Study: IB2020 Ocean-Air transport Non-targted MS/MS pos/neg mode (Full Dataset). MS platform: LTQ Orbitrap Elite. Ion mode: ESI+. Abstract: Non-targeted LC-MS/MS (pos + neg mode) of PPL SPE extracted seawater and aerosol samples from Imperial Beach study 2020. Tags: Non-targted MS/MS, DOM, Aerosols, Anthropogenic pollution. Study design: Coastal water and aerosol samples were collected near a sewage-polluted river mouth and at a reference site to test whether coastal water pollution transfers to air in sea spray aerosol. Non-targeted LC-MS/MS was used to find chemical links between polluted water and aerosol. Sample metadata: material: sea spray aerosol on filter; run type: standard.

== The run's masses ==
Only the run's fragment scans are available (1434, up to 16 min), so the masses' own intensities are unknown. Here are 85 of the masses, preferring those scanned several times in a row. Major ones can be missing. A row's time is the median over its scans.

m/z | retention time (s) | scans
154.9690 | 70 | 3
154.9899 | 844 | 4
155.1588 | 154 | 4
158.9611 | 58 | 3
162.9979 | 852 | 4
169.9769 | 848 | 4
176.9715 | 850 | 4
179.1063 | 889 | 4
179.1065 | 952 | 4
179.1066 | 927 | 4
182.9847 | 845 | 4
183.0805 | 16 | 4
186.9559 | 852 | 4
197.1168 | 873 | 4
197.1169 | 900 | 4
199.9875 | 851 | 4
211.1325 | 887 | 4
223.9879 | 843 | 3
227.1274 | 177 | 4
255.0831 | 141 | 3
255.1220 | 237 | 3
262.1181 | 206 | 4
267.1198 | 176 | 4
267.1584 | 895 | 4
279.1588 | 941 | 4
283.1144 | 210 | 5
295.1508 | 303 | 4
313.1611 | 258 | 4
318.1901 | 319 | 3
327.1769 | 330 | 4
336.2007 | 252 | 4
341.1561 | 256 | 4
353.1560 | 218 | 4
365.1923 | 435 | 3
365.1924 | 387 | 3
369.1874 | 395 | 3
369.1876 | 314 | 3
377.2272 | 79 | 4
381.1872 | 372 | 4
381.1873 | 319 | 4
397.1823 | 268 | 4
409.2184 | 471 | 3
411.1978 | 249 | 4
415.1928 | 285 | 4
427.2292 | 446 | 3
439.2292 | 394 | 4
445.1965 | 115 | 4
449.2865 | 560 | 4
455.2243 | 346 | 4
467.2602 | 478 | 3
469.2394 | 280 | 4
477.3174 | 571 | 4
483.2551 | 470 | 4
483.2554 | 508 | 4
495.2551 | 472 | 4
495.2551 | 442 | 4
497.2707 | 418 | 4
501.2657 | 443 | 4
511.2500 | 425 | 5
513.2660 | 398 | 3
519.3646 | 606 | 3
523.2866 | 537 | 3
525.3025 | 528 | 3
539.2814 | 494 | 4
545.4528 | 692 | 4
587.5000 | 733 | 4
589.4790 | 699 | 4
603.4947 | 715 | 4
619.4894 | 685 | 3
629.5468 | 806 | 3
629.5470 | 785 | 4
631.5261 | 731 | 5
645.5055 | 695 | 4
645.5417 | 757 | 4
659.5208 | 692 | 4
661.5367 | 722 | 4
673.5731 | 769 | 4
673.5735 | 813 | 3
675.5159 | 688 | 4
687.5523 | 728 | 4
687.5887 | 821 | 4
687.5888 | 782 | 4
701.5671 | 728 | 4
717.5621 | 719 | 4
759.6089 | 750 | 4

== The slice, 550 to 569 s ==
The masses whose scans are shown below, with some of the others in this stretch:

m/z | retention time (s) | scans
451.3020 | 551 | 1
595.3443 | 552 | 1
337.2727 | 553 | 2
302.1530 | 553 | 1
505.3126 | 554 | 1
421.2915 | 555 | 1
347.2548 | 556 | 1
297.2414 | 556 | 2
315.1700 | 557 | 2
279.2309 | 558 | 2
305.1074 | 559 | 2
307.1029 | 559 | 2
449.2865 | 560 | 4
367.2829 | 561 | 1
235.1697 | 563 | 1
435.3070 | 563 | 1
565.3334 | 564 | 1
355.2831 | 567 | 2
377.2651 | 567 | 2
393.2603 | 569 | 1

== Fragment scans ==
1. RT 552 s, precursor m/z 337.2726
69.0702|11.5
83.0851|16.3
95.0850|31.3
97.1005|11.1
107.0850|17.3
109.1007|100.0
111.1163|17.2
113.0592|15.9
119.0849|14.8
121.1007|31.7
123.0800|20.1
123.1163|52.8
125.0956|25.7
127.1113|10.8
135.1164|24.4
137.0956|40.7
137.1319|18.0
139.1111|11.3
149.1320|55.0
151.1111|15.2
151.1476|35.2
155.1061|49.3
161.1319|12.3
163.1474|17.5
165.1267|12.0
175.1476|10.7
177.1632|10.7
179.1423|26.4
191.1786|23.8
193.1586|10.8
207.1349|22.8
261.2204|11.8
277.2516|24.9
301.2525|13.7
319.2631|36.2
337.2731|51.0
Assigned product ions: 149.1320 C11H17+, 109.1007 C8H13+. Level 3: related to FA 18:3;O, with +C3H6 (+42.0470 Da). Formula C21H36O3, [M+H]+. Treat the relationship as a lead only.

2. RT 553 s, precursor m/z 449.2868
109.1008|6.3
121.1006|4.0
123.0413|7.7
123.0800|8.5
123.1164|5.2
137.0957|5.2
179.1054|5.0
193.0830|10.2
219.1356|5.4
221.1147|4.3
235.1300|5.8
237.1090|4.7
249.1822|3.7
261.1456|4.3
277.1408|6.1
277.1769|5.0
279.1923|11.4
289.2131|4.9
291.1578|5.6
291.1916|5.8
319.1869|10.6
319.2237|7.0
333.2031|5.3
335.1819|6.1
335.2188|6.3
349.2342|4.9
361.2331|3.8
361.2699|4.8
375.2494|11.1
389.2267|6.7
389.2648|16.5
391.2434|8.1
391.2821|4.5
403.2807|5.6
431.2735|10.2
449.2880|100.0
Precursor loses CH2O2 to 403.2807, C2H4O2 to 389.2648. Likely formula C24H42O6 ([M+Na]+, ion C24H42NaO6+). This scan alone may not settle the call. Estimated probability 0.71.

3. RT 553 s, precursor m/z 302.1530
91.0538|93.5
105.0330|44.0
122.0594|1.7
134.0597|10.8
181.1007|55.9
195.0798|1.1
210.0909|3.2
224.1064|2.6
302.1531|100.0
Likely N,N-dibenzylbenzamide, O=C(c1ccccc1)N(Cc1ccccc1)Cc1ccccc1 (C21H19NO, [M+H]+). Estimated probability 0.73. Class: Benzene and substituted derivatives.
Ranked candidates for C21H19NO [M+H]+: N,N-dibenzylbenzamide, O=C(c1ccccc1)N(Cc1ccccc1)Cc1ccccc1: 0.73; something else: 0.27

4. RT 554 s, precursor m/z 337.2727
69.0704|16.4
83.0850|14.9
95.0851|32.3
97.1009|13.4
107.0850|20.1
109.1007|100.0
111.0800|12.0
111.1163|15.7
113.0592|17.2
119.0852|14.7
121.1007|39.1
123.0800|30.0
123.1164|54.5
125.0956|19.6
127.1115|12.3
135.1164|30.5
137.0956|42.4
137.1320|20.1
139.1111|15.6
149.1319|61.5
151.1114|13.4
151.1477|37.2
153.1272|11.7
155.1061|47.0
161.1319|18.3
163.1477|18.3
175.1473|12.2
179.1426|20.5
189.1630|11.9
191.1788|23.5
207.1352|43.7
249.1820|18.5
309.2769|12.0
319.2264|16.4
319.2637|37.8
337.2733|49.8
Fragment formulas: 155.1061 C9H15O2+, 149.1319 C11H17+, 123.1164 C9H15+, 109.1007 C8H13+. The ion is C21H37O3+. Estimated probability 0.97.
Ranked candidates for C21H36O3 [M+H]+: Plakortone C, CCC=CC(CC)CC(C)CC1(CC)CC2(CC)OC(=O)CC2O1: 0.06; CCC1CC(C)CCCC(C)=CCCOC(=O)CCC(C)(C)C1=O: 0.04; 4,5,5,7,8,9-hexamethyl-1-oxacyclohexadec-13-ene-2,6-dione, CC1CCCC=CCCOC(=O)CC(C)C(C)(C)C(=O)C(C)C1C: 0.03; something else: 0.87

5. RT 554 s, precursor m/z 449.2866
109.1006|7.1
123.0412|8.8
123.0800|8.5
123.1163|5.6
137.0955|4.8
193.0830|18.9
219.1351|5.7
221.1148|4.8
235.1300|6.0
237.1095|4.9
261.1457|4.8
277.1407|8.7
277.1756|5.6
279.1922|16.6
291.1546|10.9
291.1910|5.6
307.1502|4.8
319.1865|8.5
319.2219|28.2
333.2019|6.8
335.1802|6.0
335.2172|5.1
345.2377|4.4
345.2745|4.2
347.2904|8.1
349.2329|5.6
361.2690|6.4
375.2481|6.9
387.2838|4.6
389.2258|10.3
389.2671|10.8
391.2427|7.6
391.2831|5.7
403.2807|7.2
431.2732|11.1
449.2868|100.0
Precursor loses CH2O2 to 403.2807, C2H4O2 to 389.2671. Likely formula C24H42O6 ([M+Na]+, ion C24H42NaO6+). Estimated probability 0.76.

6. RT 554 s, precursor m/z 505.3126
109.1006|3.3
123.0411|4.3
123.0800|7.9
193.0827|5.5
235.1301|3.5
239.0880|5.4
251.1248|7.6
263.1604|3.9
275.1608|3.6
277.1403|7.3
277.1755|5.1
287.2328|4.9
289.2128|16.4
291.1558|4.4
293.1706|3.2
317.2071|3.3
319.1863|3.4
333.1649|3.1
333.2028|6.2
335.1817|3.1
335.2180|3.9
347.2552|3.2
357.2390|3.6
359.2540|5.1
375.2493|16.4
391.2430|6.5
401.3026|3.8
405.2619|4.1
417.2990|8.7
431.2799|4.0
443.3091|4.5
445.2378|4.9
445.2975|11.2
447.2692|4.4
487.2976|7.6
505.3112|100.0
Precursor loses C6H10O4 to 359.2540. Fragments: 289.2128 C17H30NaO2+, 277.1403 C14H22NaO4+, 251.1248 C12H20NaO4+. Tentative composition C27H46NaO7+. Estimated probability 0.54.

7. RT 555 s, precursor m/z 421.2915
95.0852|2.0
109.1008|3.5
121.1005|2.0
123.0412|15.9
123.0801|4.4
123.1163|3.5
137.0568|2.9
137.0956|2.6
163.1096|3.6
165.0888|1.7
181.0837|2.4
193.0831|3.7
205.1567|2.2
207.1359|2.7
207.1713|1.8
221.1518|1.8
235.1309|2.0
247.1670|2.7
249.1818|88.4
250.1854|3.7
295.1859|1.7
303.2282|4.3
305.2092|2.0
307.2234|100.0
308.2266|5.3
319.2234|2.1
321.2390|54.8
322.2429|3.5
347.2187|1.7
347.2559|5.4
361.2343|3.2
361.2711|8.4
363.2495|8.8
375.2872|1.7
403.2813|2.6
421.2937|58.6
Assigned product ions: 321.2390 C18H34NaO3+, 307.2234 C17H32NaO3+, 249.1818 C14H26NaO2+. Likely formula C23H42O5 ([M+Na]+, ion C23H42NaO5+). Estimated probability 0.72.

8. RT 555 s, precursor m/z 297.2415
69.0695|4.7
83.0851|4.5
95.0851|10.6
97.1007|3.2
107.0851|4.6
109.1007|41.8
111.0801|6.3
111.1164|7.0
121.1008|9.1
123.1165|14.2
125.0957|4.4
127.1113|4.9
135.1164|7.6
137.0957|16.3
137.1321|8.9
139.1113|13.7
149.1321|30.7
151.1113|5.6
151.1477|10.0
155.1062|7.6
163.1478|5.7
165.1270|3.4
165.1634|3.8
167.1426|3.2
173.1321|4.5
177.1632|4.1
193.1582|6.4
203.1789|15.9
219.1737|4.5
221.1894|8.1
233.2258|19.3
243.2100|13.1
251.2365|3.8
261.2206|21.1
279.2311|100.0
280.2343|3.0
Fragment formulas: 279.2311 C18H31O2+, 261.2206 C18H29O+, 233.2258 C17H29+, 149.1321 C11H17+, 137.0957 C9H13O+, 109.1007 C8H13+. Likely formula C18H32O3 ([M+H]+, ion C18H33O3+). Estimated probability 0.77.

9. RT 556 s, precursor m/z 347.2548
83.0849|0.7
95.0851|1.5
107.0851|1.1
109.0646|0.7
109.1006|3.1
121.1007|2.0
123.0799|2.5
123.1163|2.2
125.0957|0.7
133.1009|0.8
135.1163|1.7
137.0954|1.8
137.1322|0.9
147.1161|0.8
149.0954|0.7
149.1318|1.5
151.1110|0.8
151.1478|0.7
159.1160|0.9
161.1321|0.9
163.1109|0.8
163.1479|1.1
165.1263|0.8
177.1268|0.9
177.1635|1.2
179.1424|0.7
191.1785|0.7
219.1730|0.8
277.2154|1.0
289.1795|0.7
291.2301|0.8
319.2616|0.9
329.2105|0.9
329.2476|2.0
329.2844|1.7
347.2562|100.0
Precursor loses CO to 319.2616. Tentative formulas, best first: C22H35O3+ 0.72; C17H35N2O5+ 0.13; C20H36NaO3+ 0.08. Under C22H35O3+: assigned product ions: 329.2476 C22H33O2+, 123.1163 C9H15+, 121.1007 C9H13+, 109.1006 C8H13+. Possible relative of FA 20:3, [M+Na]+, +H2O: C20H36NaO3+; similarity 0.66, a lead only.

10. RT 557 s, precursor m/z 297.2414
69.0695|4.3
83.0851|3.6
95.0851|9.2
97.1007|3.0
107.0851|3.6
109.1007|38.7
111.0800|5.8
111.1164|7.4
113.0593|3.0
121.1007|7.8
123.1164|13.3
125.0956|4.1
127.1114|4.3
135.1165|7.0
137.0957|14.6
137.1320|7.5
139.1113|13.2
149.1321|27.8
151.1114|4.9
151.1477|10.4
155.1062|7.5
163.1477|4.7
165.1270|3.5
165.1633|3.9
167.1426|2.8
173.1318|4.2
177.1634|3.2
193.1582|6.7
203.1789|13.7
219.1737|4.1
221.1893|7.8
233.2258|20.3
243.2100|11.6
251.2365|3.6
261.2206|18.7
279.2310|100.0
Assigned product ions: 279.2310 C18H31O2+, 149.1321 C11H17+, 109.1007 C8H13+. Likely formula C18H32O3 ([M+H]+, ion C18H33O3+). Estimated probability 0.77.

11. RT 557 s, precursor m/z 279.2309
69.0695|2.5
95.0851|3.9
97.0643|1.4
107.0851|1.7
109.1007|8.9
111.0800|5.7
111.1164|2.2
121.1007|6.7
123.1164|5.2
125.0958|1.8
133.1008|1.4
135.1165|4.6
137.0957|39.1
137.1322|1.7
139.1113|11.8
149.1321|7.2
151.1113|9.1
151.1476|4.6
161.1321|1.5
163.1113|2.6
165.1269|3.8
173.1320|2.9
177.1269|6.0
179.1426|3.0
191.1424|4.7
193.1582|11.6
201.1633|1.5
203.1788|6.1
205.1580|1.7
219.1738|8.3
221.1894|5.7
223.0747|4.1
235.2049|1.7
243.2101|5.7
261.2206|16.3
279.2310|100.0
Appears at about the same time as scan 8, and together they fit one molecule, C18H32O3, as [M+H]+ there and [M+H-H2O]+ here. So this ion is probably C18H31O2+.

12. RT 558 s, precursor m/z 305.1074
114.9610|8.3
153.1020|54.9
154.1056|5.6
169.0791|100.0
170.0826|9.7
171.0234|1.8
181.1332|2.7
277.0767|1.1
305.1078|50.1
Fragments: 169.0791 C8H13N2S+, 114.9610 H4O3PS+. diazinon, CCOP(=S)(OCC)Oc1cc(C)nc(C(C)C)n1; C12H21N2O3PS, [M+H]+. No standard was run. Estimated probability 0.93. Class: Carboxylic acids and derivatives.
Ranked candidates for C12H21N2O3PS [M+H]+: diazinon, CCOP(=S)(OCC)Oc1cc(C)nc(C(C)C)n1: 0.93; something else: 0.07

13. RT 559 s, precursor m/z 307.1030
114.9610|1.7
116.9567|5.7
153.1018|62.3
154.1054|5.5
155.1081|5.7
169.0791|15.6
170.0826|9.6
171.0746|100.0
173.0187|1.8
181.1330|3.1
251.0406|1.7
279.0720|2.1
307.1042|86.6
Tentative composition C12H22N2O3PS+. The selected precursor is its M+2 isotope peak.

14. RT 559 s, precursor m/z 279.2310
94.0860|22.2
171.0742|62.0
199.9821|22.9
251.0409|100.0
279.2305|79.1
Comes out with scan 8, and together they fit one molecule, C18H32O3, as [M+H]+ there and [M+H-H2O]+ here. The ion is then C18H31O2+.

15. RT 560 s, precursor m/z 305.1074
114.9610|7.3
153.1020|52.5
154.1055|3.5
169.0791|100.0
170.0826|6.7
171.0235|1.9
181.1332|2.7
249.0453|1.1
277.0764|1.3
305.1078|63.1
Fragment formulas: 169.0791 C8H13N2S+, 114.9610 H4O3PS+. diazinon, CCOP(=S)(OCC)Oc1cc(C)nc(C(C)C)n1; C12H21N2O3PS, [M+H]+. No standard was run. Estimated probability 0.93. Class: Carboxylic acids and derivatives.
Ranked candidates for C12H21N2O3PS [M+H]+: diazinon, CCOP(=S)(OCC)Oc1cc(C)nc(C(C)C)n1: 0.93; something else: 0.07

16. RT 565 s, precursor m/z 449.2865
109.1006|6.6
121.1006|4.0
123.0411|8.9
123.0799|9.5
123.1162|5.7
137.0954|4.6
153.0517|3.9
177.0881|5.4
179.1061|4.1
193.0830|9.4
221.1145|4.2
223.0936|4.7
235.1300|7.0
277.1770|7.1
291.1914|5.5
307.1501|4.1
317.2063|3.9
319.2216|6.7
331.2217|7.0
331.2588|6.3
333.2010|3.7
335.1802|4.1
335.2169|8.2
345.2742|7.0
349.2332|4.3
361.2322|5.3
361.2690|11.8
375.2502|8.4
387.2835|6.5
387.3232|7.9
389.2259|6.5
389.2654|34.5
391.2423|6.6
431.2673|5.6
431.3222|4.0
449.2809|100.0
Precursor loses C2H4O2 to 389.2654. Low-mass fragments fit 123.1162 C9H15+, 121.1006 C9H13+, 109.1006 C8H13+. Tentative formulas, best first: C24H42NaO6+ 0.13.

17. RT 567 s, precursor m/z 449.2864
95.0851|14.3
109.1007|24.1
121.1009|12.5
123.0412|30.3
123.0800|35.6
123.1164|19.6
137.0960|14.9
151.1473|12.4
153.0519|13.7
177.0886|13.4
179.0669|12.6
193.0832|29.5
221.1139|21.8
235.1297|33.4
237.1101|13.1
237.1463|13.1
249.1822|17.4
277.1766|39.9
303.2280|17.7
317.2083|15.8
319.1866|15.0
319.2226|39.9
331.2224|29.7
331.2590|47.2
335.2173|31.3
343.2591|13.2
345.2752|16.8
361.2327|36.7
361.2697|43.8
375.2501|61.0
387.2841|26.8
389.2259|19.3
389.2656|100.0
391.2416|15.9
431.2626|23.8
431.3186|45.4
Precursor loses C2H4O2 to 389.2656, C6H10O4 to 303.2280. Low-mass fragments fit 151.1473 C11H19+, 123.1164 C9H15+, 121.1009 C9H13+, 109.1007 C8H13+, 95.0851 C7H11+. Tentative formulas, best first: C24H42NaO6+ 0.10.

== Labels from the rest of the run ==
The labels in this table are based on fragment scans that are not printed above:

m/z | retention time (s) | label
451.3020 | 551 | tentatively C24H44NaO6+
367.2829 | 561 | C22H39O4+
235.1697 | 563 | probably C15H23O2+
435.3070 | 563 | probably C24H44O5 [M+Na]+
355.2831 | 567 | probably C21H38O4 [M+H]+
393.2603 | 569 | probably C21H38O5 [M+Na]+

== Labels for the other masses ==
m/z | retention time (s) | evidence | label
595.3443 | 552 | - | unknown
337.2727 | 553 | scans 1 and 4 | probably C21H36O3 [M+H]+
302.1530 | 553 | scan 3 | likely N,N-dibenzylbenzamide, C21H19NO [M+H]+, usually a lab contaminant
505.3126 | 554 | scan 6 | tentatively C27H46NaO7+
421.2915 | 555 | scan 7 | probably C23H42O5 [M+Na]+
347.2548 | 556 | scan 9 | unknown
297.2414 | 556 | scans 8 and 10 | probably C18H32O3 [M+H]+
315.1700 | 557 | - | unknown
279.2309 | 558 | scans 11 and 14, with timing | probably [M+H-H2O]+ of the molecule that gives 297.2414 (C18H32O3)
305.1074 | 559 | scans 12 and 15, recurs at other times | diazinon, C12H21N2O3PS [M+H]+ (perhaps background, or a peak's tail)
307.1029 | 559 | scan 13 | perhaps an isotope peak of C12H22N2O3PS+
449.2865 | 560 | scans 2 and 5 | probably C24H42O6 [M+Na]+
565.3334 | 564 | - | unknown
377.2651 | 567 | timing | probably [M+Na]+ of the molecule that gives 355.2831 (C21H38O4)

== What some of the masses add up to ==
- At 556 s, 2 masses probably come from one molecule, C18H32O3: 297.2414 [M+H]+ and 279.2309 [M+H-H2O]+.
- At 567 s, 2 masses probably come from one molecule, C21H38O4: 355.2831 [M+H]+ and 377.2651 [M+Na]+.